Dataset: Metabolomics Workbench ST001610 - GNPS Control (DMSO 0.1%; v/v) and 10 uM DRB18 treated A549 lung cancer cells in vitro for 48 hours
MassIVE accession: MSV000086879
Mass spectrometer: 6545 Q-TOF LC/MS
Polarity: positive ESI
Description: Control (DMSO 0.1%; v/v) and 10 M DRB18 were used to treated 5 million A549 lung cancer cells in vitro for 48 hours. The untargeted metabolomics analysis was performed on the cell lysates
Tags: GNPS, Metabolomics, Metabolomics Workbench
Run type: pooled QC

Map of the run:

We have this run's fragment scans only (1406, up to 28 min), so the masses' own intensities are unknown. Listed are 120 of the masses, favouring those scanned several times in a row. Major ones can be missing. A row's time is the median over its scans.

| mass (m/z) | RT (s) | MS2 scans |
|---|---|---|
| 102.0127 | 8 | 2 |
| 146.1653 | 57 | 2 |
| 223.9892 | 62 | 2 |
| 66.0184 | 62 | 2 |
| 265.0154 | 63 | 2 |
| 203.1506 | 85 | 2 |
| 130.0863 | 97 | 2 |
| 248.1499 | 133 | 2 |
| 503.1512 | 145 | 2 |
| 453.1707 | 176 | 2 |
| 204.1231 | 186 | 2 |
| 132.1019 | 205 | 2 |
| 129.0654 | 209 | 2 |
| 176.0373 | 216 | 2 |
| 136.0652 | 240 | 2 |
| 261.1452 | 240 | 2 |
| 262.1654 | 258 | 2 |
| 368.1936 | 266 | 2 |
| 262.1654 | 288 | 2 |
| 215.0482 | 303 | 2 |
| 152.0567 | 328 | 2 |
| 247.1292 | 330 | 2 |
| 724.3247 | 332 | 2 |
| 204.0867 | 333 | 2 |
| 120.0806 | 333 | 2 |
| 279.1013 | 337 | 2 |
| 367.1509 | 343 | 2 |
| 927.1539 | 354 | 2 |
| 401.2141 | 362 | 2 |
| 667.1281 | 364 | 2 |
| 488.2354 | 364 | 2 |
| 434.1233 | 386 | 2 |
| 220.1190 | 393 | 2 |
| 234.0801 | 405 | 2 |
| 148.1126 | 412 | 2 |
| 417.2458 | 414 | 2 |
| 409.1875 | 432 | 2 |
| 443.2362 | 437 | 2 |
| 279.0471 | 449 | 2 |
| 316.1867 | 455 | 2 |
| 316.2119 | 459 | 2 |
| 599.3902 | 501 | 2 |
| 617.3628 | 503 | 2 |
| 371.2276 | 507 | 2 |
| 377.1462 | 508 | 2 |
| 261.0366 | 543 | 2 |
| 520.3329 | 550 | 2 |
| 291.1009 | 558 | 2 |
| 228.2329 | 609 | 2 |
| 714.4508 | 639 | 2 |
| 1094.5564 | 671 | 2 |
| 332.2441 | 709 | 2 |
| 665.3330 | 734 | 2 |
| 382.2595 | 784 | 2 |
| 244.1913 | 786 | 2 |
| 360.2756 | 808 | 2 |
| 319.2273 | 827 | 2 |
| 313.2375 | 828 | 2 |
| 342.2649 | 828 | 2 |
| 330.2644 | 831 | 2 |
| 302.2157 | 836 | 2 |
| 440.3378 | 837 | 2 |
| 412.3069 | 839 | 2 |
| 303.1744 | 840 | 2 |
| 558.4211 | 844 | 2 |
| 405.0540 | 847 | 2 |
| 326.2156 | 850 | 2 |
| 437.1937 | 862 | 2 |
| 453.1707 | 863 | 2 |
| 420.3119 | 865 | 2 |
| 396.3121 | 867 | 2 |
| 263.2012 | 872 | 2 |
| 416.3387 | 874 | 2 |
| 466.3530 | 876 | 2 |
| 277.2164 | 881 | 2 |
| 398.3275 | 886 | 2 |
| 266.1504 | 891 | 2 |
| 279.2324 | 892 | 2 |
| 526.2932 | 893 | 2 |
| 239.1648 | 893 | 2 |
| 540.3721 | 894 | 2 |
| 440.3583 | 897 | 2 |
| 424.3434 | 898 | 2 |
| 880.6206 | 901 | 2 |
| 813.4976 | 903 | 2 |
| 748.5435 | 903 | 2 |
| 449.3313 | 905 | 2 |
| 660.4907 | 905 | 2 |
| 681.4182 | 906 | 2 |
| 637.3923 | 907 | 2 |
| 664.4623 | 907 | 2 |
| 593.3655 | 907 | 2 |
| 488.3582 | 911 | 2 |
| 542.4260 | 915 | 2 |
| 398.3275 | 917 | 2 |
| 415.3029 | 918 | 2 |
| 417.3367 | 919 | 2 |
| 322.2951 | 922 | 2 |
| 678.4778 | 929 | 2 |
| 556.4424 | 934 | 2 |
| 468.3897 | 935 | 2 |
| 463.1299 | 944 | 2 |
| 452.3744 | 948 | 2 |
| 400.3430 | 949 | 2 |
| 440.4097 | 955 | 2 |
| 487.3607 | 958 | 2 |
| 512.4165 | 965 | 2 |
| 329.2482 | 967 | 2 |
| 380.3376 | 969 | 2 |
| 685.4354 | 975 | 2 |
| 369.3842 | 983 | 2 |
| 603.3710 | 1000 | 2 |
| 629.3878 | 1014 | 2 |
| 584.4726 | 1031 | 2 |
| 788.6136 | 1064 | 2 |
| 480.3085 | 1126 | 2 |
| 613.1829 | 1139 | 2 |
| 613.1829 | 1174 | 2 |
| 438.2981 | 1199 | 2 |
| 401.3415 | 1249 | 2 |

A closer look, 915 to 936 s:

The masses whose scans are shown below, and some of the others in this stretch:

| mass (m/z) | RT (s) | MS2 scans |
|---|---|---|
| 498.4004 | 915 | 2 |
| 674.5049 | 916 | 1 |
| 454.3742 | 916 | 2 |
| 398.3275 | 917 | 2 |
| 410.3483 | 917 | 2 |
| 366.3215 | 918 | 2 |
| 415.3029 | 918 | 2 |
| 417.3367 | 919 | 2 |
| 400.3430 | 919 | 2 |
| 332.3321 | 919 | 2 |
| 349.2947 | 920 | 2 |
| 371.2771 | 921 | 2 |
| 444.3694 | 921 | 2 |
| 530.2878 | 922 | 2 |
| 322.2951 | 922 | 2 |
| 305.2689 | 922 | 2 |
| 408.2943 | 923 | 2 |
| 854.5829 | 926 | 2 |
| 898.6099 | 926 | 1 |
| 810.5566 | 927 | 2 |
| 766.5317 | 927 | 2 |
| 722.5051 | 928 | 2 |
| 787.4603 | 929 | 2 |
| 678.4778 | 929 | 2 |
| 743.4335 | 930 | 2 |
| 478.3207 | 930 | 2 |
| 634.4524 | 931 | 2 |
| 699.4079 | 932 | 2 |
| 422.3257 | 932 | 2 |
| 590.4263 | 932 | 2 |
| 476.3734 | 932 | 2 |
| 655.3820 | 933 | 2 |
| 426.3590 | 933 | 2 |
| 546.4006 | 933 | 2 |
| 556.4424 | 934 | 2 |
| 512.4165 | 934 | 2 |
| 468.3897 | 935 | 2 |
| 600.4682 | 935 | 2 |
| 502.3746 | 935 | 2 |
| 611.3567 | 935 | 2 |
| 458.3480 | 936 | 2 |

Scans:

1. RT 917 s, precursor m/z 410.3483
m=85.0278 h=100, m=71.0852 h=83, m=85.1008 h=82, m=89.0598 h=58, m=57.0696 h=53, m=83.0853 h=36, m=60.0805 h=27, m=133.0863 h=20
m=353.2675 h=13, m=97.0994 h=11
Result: By mass alone: 89.0598 C4H9O2+, 85.1008 C6H13+, 85.0278 C4H5O2+, 71.0852 C5H11+, 57.0696 C4H9+. Commonly read as 89.0598 (polyethylene glycol unit), 85.0278 (the acylcarnitine marker), though other structures fit.

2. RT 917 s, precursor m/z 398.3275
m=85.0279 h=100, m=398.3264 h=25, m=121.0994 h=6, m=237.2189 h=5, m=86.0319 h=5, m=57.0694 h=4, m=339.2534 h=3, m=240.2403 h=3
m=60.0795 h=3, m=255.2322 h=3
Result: acylcarnitine; CAR 16:1; C23H43NO4; [M+H]+.

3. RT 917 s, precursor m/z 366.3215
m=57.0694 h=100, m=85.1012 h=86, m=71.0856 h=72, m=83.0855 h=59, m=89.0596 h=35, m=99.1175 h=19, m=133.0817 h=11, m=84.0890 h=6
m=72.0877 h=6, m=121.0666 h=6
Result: Assigned product ions: 85.1012 C6H13+, 57.0694 C4H9+. Likely formula C19H40O5 ([M+NH4]+, ion C19H44NO5+).
Candidates for C19H40O5 [M+NH4]+, with the chance of each:
11% 2-[2-[2-(2-undecoxyethoxy)ethoxy]ethoxy]ethanol, CCCCCCCCCCCOCCOCCOCCOCCO
6% CCCCCCCCCCOCC(C)OCCOCCOCCO (in silico)
5% 2-[2-[2-[2-(3-methyldecoxy)ethoxy]ethoxy]ethoxy]ethanol, CCCCCCCC(C)CCOCCOCCOCCOCCO
4% 2-[2-[2-[2-(4-methyldecoxy)ethoxy]ethoxy]ethoxy]ethanol, CCCCCCC(C)CCCOCCOCCOCCOCCO
74% other

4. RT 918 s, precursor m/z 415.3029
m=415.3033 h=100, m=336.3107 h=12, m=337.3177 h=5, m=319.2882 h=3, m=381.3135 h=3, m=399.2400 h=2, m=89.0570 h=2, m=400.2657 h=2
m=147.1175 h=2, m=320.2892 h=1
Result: Losses from the precursor: H2S to 381.3135.

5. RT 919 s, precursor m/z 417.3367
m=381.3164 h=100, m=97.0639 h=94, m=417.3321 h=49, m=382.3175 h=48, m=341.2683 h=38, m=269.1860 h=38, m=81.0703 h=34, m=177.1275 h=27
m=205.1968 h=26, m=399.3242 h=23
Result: Fragment formulas: 399.3242 C27H43O2+, 381.3164 C27H41O+, 177.1275 C12H17O+, 97.0639 C6H9O+, 81.0703 C6H9+. Composition C27H45O3+; not identified further.
Candidates for C27H44O3 [M+H]+, with the chance of each:
27% Calcitriol, C=C1C(=CC=C2CCCC3(C)C2CCC3C(C)CCCC(C)(C)O)CC(O)CC1O
13% Secalciferol, C=C1CCC(O)CC1=CC=C1CCCC2(C)C1CCC2C(C)CCC(O)C(C)(C)O
12% 7alpha,24-dihydroxycholest-4-en-3-one, CC(C)C(O)CCC(C)C1CCC2C3C(O)CC4=CC(=O)CCC4(C)C3CCC12C
7% Tacalcitol, C=C1C(=CC=C2CCCC3(C)C2CCC3C(C)CCC(O)C(C)C)CC(O)CC1O
6% 7alpha,26-dihydroxycholest-4-en-3-one, CC(CO)CCCC(C)C1CCC2C3C(O)CC4=CC(=O)CCC4(C)C3CCC12C
35% other

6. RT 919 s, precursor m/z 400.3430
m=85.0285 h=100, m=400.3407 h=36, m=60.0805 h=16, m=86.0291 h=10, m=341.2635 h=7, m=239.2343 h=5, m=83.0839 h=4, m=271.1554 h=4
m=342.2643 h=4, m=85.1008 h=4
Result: Formula candidates: C23H46NO4+ 0.68. If C23H46NO4+: fragments: 342.2643 C19H36NO4+, 85.0285 C4H5O2+, 60.0805 C3H10N+. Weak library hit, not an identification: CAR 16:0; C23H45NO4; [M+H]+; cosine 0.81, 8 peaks.

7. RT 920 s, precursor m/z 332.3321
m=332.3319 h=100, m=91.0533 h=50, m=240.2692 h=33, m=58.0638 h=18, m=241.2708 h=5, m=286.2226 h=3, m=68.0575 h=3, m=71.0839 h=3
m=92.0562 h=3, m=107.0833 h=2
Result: [M]+ of C23H42N; a weak lead is Benzyl-dimethyl-tetradecylammonium, CCCCCCCCCCCCCC[N+](C)(C)Cc1ccccc1 or something close to it. The call may need more than this one scan.

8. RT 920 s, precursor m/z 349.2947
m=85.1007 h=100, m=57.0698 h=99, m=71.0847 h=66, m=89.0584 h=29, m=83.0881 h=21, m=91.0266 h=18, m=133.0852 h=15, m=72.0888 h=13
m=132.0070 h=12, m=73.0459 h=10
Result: Appears at about the same time as scan 3, and together they fit one molecule, C19H40O5, as [M+NH4]+ there and [M+H]+ here. The ion is then C19H41O5+.

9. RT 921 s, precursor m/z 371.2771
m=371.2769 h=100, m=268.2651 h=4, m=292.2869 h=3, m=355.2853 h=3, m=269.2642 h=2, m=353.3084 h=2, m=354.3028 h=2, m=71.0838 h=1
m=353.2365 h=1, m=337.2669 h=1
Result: Elutes with scan 3, and together they fit one molecule, C19H40O5, as [M+NH4]+ there and [M+Na]+ here. The ion is then C19H40NaO5+.

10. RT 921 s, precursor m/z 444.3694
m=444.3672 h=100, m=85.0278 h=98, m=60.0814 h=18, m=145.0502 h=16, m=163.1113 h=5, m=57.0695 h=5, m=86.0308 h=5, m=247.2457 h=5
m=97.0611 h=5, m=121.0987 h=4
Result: Assigned ions: 163.1113 C11H15O+, 145.0502 C6H9O4+, 85.0278 C4H5O2+, 60.0814 C3H10N+, 57.0695 C4H9+. [M+H]+ of CAR 18:0;O, C25H49NO5 (rule-based lipid annotation).

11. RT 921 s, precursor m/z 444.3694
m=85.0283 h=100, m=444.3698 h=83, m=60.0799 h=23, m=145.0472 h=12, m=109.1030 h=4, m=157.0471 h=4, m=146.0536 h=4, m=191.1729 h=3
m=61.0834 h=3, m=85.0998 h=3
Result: Fragments: 85.0283 C4H5O2+, 60.0799 C3H10N+. CAR 18:0;O, C25H49NO5, [M+H]+; acylcarnitine by its class-specific fragments.

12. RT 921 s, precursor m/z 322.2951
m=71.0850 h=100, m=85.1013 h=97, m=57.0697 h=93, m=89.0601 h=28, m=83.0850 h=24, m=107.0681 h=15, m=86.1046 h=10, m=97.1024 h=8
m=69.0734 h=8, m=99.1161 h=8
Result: Peaks explained: 85.1013 C6H13+, 83.0850 C6H11+, 71.0850 C5H11+, 57.0697 C4H9+. Likely formula C17H36O4 ([M+NH4]+, ion C17H40NO4+). Likely class: Organooxygen compounds.
Candidates for C17H36O4 [M+NH4]+, with the chance of each:
7% 2-[2-[2-(8-methyldecoxy)ethoxy]ethoxy]ethanol, CCC(C)CCCCCCCOCCOCCOCCO
5% 2-[2-(2-undecoxyethoxy)ethoxy]ethanol, CCCCCCCCCCCOCCOCCOCCO
88% other

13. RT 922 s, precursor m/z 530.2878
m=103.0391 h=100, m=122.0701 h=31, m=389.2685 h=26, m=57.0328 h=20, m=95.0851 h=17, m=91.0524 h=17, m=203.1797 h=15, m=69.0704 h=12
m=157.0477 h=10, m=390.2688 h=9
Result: Losses from the precursor: C2H8NO4P to 389.2685. Assigned ions: 389.2685 C24H37O4+, 203.1797 C15H23+, 103.0391 C4H7O3+, 95.0851 C7H11+, 69.0704 C5H9+, 57.0328 C3H5O+. Ion formula probably C26H45NO8P+.

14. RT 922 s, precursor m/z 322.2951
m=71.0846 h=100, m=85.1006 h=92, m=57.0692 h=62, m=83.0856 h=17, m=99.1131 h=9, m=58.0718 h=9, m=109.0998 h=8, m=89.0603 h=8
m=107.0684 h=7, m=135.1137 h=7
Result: Ion formula probably C17H40NO4+. This ion alone may not settle the call.

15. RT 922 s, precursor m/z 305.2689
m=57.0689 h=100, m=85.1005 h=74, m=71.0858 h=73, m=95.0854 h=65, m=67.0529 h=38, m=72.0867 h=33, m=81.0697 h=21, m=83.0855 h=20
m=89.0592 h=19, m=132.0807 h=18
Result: Elutes with scan 12, and the two masses fit one molecule, C17H36O4, as [M+NH4]+ there and [M+H]+ here. The ion is then C17H37O4+.

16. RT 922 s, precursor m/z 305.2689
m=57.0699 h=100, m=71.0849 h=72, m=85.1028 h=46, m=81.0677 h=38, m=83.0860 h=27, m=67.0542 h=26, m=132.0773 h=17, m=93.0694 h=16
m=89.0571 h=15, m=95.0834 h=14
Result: Elutes with scan 12, and the two masses fit one molecule, C17H36O4, as [M+NH4]+ there and [M+H]+ here. That would make the ion C17H37O4+.

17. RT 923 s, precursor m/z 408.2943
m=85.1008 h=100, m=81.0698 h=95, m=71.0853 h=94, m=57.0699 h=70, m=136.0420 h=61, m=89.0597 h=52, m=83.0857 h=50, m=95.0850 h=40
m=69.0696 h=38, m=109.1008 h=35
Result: Assigned ions: 85.1008 C6H13+, 81.0698 C6H9+, 71.0853 C5H11+. Ion formula probably C24H42NO2S+.
Candidates for C24H41NO2S [M+H]+, with the chance of each:
7% COC(=O)C(CS)NCC=C(C)CCC=C(C)CCC=C(C)CCC=C(C)C
6% COCCNC(=S)OCC=C(C)CCC=C(C)CCC=C(C)CCC=C(C)C
4% COC(=O)C(N)CSCC=C(C)CCC=C(C)CCC=C(C)CCC=C(C)C
83% other

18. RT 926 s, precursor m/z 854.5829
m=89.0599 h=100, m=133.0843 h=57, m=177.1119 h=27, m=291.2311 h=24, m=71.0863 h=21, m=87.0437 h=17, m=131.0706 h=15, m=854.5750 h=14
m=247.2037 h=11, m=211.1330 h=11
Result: Fragment formulas: 291.2311 C19H31O2+, 177.1119 C8H17O4+, 89.0599 C4H9O2+, 71.0863 C5H11+. [M+NH4]+ of C43H80O15; a weak lead is CCCCCCCCCc1ccc(OCCOCCOCCOCCOCCOCCOCCOCCOCCOCCOCCOCCOCCOCCO)cc1 or something close to it.
Candidates for C43H80O15 [M+NH4]+, with the chance of each:
33% CCCCCCCCCc1ccc(OCCOCCOCCOCCOCCOCCOCCOCCOCCOCCOCCOCCOCCOCCO)cc1
6% CCC(C)CCC(CC)c1ccc(OCCOCCOCCOCCOCCOCCOCCOCCOCCOCCOCCOCCOCCOCCO)cc1
4% CCCCCCC(C)(C)c1ccc(OCCOCCOCCOCCOCCOCCOCCOCCOCCOCCOCCOCCOCCOCCO)cc1
57% other

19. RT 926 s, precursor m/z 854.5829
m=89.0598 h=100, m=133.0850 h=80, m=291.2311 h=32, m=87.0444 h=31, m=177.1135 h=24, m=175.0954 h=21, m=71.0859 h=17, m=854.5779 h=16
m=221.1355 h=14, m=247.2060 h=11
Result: By mass alone: 89.0598 C4H9O2+, 87.0444 C4H7O2+, 71.0859 C5H11+. Commonly read as 89.0598 (polyethylene glycol unit), though other structures fit.

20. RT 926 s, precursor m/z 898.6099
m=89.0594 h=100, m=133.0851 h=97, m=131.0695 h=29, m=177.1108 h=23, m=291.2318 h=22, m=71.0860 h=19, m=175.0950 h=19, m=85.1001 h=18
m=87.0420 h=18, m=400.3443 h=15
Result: Assigned ions: 291.2318 C19H31O2+, 133.0851 C6H13O3+, 131.0695 C6H11O3+, 89.0594 C4H9O2+. [M+NH4]+ of C45H84O16; a weak lead is CCCCCCCCCc1ccc(OCCOCCOCCOCCOCCOCCOCCOCCOCCOCCOCCOCCOCCOCCOCCO)cc1 or something close to it.
Candidates for C45H84O16 [M+NH4]+, with the chance of each:
39% CCCCCCCCCc1ccc(OCCOCCOCCOCCOCCOCCOCCOCCOCCOCCOCCOCCOCCOCCOCCO)cc1
4% CCC(C)CCC(CC)c1ccc(OCCOCCOCCOCCOCCOCCOCCOCCOCCOCCOCCOCCOCCOCCOCCO)cc1
57% other

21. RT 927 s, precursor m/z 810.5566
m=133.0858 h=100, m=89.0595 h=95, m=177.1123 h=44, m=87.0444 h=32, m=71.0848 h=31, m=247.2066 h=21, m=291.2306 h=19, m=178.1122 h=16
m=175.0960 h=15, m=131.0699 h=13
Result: Peaks explained: 177.1123 C8H17O4+, 133.0858 C6H13O3+, 89.0595 C4H9O2+, 87.0444 C4H7O2+. [M+NH4]+ of C41H76O14; a weak lead is CCCCCCCCCc1ccc(OCCOCCOCCOCCOCCOCCOCCOCCOCCOCCOCCOCCOCCO)cc1 or something close to it.
Candidates for C41H76O14 [M+NH4]+, with the chance of each:
23% CCCCCCCCCc1ccc(OCCOCCOCCOCCOCCOCCOCCOCCOCCOCCOCCOCCOCCO)cc1
5% CCCCCCC(C)(C)c1ccc(OCCOCCOCCOCCOCCOCCOCCOCCOCCOCCOCCOCCOCCO)cc1
5% CCC(C)CCC(CC)c1ccc(OCCOCCOCCOCCOCCOCCOCCOCCOCCOCCOCCOCCOCCO)cc1
3% CCCCCC(C)(CC)c1ccc(OCCOCCOCCOCCOCCOCCOCCOCCOCCOCCOCCOCCOCCO)cc1
64% other

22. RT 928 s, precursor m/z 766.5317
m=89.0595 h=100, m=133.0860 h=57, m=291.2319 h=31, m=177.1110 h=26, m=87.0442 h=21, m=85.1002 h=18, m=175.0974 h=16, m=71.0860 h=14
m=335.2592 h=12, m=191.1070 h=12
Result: Fragment formulas: 291.2319 C19H31O2+, 133.0860 C6H13O3+, 89.0595 C4H9O2+. [M+NH4]+ of C39H72O13; a weak lead is CCCCCCCCCc1ccc(OCCOCCOCCOCCOCCOCCOCCOCCOCCOCCOCCOCCO)cc1 or something close to it.
Candidates for C39H72O13 [M+NH4]+, with the chance of each:
33% CCCCCCCCCc1ccc(OCCOCCOCCOCCOCCOCCOCCOCCOCCOCCOCCOCCO)cc1
4% CCCCCCC(C)(C)c1ccc(OCCOCCOCCOCCOCCOCCOCCOCCOCCOCCOCCOCCO)cc1
63% other

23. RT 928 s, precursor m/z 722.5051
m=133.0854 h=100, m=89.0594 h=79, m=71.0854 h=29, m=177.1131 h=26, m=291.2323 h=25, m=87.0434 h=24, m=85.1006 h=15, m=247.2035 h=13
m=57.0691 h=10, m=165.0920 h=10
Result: Fragments: 291.2323 C19H31O2+, 133.0854 C6H13O3+, 89.0594 C4H9O2+, 71.0854 C5H11+. [M+NH4]+ of C37H68O12; a weak lead is CCCCCCCCCc1ccc(OCCOCCOCCOCCOCCOCCOCCOCCOCCOCCOCCO)cc1 or something close to it. Likely class: Phenol ethers.
Candidates for C37H68O12 [M+NH4]+, with the chance of each:
37% CCCCCCCCCc1ccc(OCCOCCOCCOCCOCCOCCOCCOCCOCCOCCOCCO)cc1
11% CCCCCCC(C)(C)c1ccc(OCCOCCOCCOCCOCCOCCOCCOCCOCCOCCOCCO)cc1
6% CCC(C)CCC(CC)c1ccc(OCCOCCOCCOCCOCCOCCOCCOCCOCCOCCOCCO)cc1
46% other

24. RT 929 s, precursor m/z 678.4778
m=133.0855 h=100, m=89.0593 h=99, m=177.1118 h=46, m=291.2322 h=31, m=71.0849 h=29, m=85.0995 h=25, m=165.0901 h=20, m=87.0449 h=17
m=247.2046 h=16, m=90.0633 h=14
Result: Fragments: 291.2322 C19H31O2+, 177.1118 C8H17O4+, 133.0855 C6H13O3+, 89.0593 C4H9O2+. Likely formula C35H64O11 ([M+NH4]+, ion C35H68NO11+).
Candidates for C35H64O11 [M+NH4]+, with the chance of each:
29% CCCCCCCCCc1ccc(OCCOCCOCCOCCOCCOCCOCCOCCOCCOCCO)cc1
14% CCCCCCC(C)(C)c1ccc(OCCOCCOCCOCCOCCOCCOCCOCCOCCOCCO)cc1
6% CC(C)C(C)CC(C)(C)c1ccc(OCCOCCOCCOCCOCCOCCOCCOCCOCCOCCO)cc1
3% CC(C)CCCCCCc1ccc(OCCOCCOCCOCCOCCOCCOCCOCCOCCOCCO)cc1
48% other

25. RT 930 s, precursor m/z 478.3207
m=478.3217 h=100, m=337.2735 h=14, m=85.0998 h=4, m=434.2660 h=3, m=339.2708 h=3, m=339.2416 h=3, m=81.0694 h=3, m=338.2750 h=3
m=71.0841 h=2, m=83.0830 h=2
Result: By mass alone: 81.0694 C6H9+.

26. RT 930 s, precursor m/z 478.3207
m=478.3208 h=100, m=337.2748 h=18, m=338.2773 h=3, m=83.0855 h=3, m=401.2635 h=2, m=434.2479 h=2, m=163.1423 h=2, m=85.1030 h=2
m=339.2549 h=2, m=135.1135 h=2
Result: By mass alone: 83.0855 C6H11+.

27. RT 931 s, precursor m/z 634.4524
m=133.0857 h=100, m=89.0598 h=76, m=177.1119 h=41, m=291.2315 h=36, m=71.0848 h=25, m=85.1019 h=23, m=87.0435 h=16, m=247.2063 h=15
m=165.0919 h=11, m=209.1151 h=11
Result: Peaks explained: 133.0857 C6H13O3+, 89.0598 C4H9O2+. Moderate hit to Nonoxynol-9, CCCCCCCCCc1ccc(OCCOCCOCCOCCOCCOCCOCCOCCOCCO)cc1; C33H60O10 as [M+NH4]+. The formula is firmer than the structure.

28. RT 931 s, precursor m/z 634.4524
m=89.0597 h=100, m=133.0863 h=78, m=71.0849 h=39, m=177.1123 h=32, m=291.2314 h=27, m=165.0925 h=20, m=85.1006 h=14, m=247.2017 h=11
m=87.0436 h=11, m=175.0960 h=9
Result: Fragment formulas: 177.1123 C8H17O4+, 133.0863 C6H13O3+, 89.0597 C4H9O2+, 71.0849 C5H11+. Level 3: C33H60O10 | [M+NH4]+ | Nonoxynol-9 or isomer | CCCCCCCCCc1ccc(OCCOCCOCCOCCOCCOCCOCCOCCOCCO)cc1

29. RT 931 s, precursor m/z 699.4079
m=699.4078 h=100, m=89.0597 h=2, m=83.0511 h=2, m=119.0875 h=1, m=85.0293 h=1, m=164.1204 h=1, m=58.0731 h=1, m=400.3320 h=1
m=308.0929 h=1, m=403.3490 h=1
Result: Comes out with scan 24, and together they fit one molecule, C35H64O11, as [M+NH4]+ there and [M+K]+ here. So this ion is probably C35H64KO11+.

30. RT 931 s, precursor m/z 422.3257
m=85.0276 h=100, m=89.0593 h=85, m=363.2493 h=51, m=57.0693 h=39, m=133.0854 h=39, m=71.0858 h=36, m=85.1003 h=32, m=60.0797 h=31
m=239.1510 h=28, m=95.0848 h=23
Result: Ion formula probably C25H44NO4+. A better scan would help confirm this.

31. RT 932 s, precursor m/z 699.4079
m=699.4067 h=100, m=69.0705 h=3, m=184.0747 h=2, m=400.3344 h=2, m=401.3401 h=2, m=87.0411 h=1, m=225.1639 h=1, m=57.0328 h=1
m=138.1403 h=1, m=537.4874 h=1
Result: Appears at about the same time as scan 24, and together they fit one molecule, C35H64O11, as [M+NH4]+ there and [M+K]+ here. Going by this scan only: By mass alone: 69.0705 C5H9+, 57.0328 C3H5O+.

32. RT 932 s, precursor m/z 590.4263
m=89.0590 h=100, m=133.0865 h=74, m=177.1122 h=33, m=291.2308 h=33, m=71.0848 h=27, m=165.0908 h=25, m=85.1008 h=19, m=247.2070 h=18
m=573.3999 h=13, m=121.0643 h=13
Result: Assigned ions: 573.3999 C31H57O9+, 291.2308 C19H31O2+, 165.0908 C10H13O2+, 121.0643 C8H9O+, 85.1008 C6H13+, 71.0848 C5H11+. [M+NH4]+ of C31H56O9; a weak lead is CCCCCCCCCc1ccc(OCCOCCOCCOCCOCCOCCOCCOCCO)cc1 or something close to it.
Candidates for C31H56O9 [M+NH4]+, with the chance of each:
30% CCCCCCCCCc1ccc(OCCOCCOCCOCCOCCOCCOCCOCCO)cc1
20% CCCCCCC(C)(C)c1ccc(OCCOCCOCCOCCOCCOCCOCCOCCO)cc1
50% other

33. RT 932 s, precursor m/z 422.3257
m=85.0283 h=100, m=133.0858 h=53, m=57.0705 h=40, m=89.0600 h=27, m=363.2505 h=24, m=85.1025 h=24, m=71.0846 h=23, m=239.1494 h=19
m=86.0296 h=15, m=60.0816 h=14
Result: Assigned product ions: 85.0283 C4H5O2+, 57.0705 C4H9+. Level 3: CAR 18:3 | C25H43NO4 | [M+H]+.

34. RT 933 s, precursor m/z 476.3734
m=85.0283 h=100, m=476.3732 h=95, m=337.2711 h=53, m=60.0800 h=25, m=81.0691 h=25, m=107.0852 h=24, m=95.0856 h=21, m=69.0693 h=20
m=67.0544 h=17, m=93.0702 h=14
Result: Composition C29H50NO4+; not identified further. Likely class: Fatty Acyls.

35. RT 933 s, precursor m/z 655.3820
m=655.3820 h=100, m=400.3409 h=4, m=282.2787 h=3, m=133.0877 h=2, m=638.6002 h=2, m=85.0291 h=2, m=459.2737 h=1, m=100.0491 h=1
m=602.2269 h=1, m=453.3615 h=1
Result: Comes out with scan 27, and the two masses fit one molecule, C33H60O10, as [M+NH4]+ there and [M+K]+ here. The ion is then C33H60KO10+.

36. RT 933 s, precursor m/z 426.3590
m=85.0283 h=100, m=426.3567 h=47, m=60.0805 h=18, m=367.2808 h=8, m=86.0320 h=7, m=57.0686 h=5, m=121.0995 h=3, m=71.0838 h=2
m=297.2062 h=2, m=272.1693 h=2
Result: Marker ions: 85.0283 acylcarnitine marker, 60.0805 protonated trimethylamine. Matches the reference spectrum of CAR 18:1: C25H47NO4, ion [M+H]+.

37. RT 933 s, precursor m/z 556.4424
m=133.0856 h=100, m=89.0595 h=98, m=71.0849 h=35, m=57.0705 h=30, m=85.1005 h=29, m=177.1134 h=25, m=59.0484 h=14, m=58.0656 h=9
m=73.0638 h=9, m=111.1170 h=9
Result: Fragment formulas: 133.0856 C6H13O3+, 89.0595 C4H9O2+. Composition C28H62NO9+; not identified further.

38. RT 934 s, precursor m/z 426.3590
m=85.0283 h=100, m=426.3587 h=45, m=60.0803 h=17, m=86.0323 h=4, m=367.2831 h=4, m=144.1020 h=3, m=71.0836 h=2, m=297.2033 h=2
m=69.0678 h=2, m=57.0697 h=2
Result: Assigned product ions: 367.2831 C22H39O4+, 85.0283 C4H5O2+, 60.0803 C3H10N+. Composition C25H48NO4+; not identified further.

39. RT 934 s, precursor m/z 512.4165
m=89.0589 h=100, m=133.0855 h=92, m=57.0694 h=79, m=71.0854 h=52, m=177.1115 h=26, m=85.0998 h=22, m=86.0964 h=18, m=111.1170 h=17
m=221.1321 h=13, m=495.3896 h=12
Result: Peaks explained: 133.0855 C6H13O3+, 89.0589 C4H9O2+, 71.0854 C5H11+, 57.0694 C4H9+. Likely formula C26H54O8 ([M+NH4]+, ion C26H58NO8+).
Candidates for C26H54O8 [M+NH4]+, with the chance of each:
51% Dodecylheptaglycol, CCCCCCCCCCCCOCCOCCOCCOCCOCCOCCOCCO
49% other

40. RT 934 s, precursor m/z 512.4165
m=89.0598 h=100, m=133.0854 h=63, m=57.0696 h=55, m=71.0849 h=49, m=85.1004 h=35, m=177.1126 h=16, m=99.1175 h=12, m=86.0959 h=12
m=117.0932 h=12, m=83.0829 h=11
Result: Peaks explained: 133.0854 C6H13O3+, 89.0598 C4H9O2+, 57.0696 C4H9+. Likely formula C26H54O8 ([M+NH4]+, ion C26H58NO8+).
Candidates for C26H54O8 [M+NH4]+, with the chance of each:
52% Dodecylheptaglycol, CCCCCCCCCCCCOCCOCCOCCOCCOCCOCCOCCO
48% other

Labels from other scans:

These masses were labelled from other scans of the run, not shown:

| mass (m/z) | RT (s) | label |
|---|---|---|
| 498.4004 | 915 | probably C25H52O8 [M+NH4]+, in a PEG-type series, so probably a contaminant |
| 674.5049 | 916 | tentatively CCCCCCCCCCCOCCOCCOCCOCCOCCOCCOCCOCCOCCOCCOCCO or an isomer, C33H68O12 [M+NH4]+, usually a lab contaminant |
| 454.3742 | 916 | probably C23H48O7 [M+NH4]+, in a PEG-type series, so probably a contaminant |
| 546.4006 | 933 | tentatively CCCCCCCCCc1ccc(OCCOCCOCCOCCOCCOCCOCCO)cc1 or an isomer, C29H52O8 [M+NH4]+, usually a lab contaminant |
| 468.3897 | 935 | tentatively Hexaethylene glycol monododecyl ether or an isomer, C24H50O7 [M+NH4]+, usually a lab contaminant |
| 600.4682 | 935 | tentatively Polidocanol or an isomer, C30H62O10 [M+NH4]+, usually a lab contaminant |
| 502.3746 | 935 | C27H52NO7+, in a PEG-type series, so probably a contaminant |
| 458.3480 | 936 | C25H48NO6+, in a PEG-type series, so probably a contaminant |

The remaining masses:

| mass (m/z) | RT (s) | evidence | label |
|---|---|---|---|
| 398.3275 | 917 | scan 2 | CAR 16:1, C23H43NO4 [M+H]+ |
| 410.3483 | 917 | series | likely an ethoxylated polymer, one of a series with steps of C2H4O |
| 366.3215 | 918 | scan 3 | probably C19H40O5 [M+NH4]+, in a PEG-type series, so probably a contaminant |
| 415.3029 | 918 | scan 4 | unknown |
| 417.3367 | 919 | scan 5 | C27H45O3+ |
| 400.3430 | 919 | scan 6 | unknown |
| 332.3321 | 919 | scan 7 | tentatively Benzyl-dimethyl-tetradecylammonium or an isomer, C23H42N [M]+, usually a lab contaminant |
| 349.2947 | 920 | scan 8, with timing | probably [M+H]+ of the molecule that gives 366.3215 (C19H40O5), in a PEG-type series, so probably a contaminant |
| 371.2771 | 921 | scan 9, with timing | probably [M+Na]+ of the molecule that gives 366.3215 (C19H40O5), in a PEG-type series, so probably a contaminant |
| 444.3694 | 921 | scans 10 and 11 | CAR 18:0;O, C25H49NO5 [M+H]+ |
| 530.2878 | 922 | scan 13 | tentatively C26H45NO8P+ |
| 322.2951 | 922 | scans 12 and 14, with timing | probably [M+NH4]+ of the molecule that gives 305.2689 (C17H36O4) |
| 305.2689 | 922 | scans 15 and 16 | probably C17H36O4 [M+H]+ |
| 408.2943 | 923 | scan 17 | tentatively C24H42NO2S+ |
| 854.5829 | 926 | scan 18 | tentatively CCCCCCCCCc1ccc(OCCOCCOCCOCCOCCOCCOCCOCCOCCOCCOCCOCCOCCOCCO)cc1 or an isomer, C43H80O15 [M+NH4]+, usually a lab contaminant |
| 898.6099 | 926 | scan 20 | tentatively CCCCCCCCCc1ccc(OCCOCCOCCOCCOCCOCCOCCOCCOCCOCCOCCOCCOCCOCCOCCO)cc1 or an isomer, C45H84O16 [M+NH4]+, usually a lab contaminant |
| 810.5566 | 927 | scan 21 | tentatively CCCCCCCCCc1ccc(OCCOCCOCCOCCOCCOCCOCCOCCOCCOCCOCCOCCOCCO)cc1 or an isomer, C41H76O14 [M+NH4]+, usually a lab contaminant |
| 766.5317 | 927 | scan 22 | tentatively CCCCCCCCCc1ccc(OCCOCCOCCOCCOCCOCCOCCOCCOCCOCCOCCOCCO)cc1 or an isomer, C39H72O13 [M+NH4]+, usually a lab contaminant |
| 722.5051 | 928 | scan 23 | tentatively CCCCCCCCCc1ccc(OCCOCCOCCOCCOCCOCCOCCOCCOCCOCCOCCO)cc1 or an isomer, C37H68O12 [M+NH4]+, usually a lab contaminant |
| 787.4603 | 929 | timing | probably [M+K]+ of the molecule that gives 766.5317 (C39H72O13), usually a lab contaminant |
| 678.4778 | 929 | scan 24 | probably C35H64O11 [M+NH4]+, in a PEG-type series, so probably a contaminant |
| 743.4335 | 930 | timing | probably [M+K]+ of the molecule that gives 722.5051 (C37H68O12), usually a lab contaminant |
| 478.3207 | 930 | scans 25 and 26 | unknown |
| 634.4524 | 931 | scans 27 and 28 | tentatively Nonoxynol-9 or an isomer, C33H60O10 [M+NH4]+, usually a lab contaminant |
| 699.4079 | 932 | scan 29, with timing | probably [M+K]+ of the molecule that gives 678.4778 (C35H64O11), in a PEG-type series, so probably a contaminant |
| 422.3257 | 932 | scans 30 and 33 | CAR 18:3, C25H43NO4 [M+H]+ |
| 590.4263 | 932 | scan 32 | tentatively CCCCCCCCCc1ccc(OCCOCCOCCOCCOCCOCCOCCOCCO)cc1 or an isomer, C31H56O9 [M+NH4]+, usually a lab contaminant |
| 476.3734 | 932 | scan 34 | C29H50NO4+ |
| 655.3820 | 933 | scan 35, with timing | probably [M+K]+ of the molecule that gives 634.4524 (tentatively Nonoxynol-9 or an isomer), usually a lab contaminant |
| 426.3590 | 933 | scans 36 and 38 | putatively CAR 18:1, C25H47NO4 [M+H]+ |
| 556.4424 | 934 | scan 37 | C28H62NO9+, in a PEG-type series, so probably a contaminant |
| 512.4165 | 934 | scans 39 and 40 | probably C26H54O8 [M+NH4]+, in a PEG-type series, so probably a contaminant |
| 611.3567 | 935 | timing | probably [M+K]+ of the molecule that gives 590.4263 (tentatively CCCCCCCCCc1ccc(OCCOCCOCCOCCOCCOCCOCCOCCO)cc1 or an isomer), usually a lab contaminant |

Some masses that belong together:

- At 918 s, 3 masses probably come from one molecule, C19H40O5, in a PEG-type series, so probably a contaminant: 366.3215 [M+NH4]+, 349.2947 [M+H]+ and 371.2771 [M+Na]+.
- At 922 s, 2 masses probably come from one molecule, C17H36O4: 305.2689 [M+H]+ and 322.2951 [M+NH4]+.
- At 927 s, 2 masses probably come from one molecule, tentatively CCCCCCCCCc1ccc(OCCOCCOCCOCCOCCOCCOCCOCCOCCOCCOCCOCCO)cc1 or an isomer (C39H72O13), usually a lab contaminant: 766.5317 [M+NH4]+ and 787.4603 [M+K]+.
- At 928 s, 2 masses probably come from one molecule, tentatively CCCCCCCCCc1ccc(OCCOCCOCCOCCOCCOCCOCCOCCOCCOCCOCCO)cc1 or an isomer (C37H68O12), usually a lab contaminant: 722.5051 [M+NH4]+ and 743.4335 [M+K]+.
- At 929 s, 2 masses probably come from one molecule, C35H64O11, in a PEG-type series, so probably a contaminant: 678.4778 [M+NH4]+ and 699.4079 [M+K]+.
- At 931 s, 2 masses probably come from one molecule, tentatively Nonoxynol-9 or an isomer (C33H60O10), usually a lab contaminant: 634.4524 [M+NH4]+ and 655.3820 [M+K]+.
- At 932 s, 2 masses probably come from one molecule, tentatively CCCCCCCCCc1ccc(OCCOCCOCCOCCOCCOCCOCCOCCO)cc1 or an isomer (C31H56O9), usually a lab contaminant: 590.4263 [M+NH4]+ and 611.3567 [M+K]+.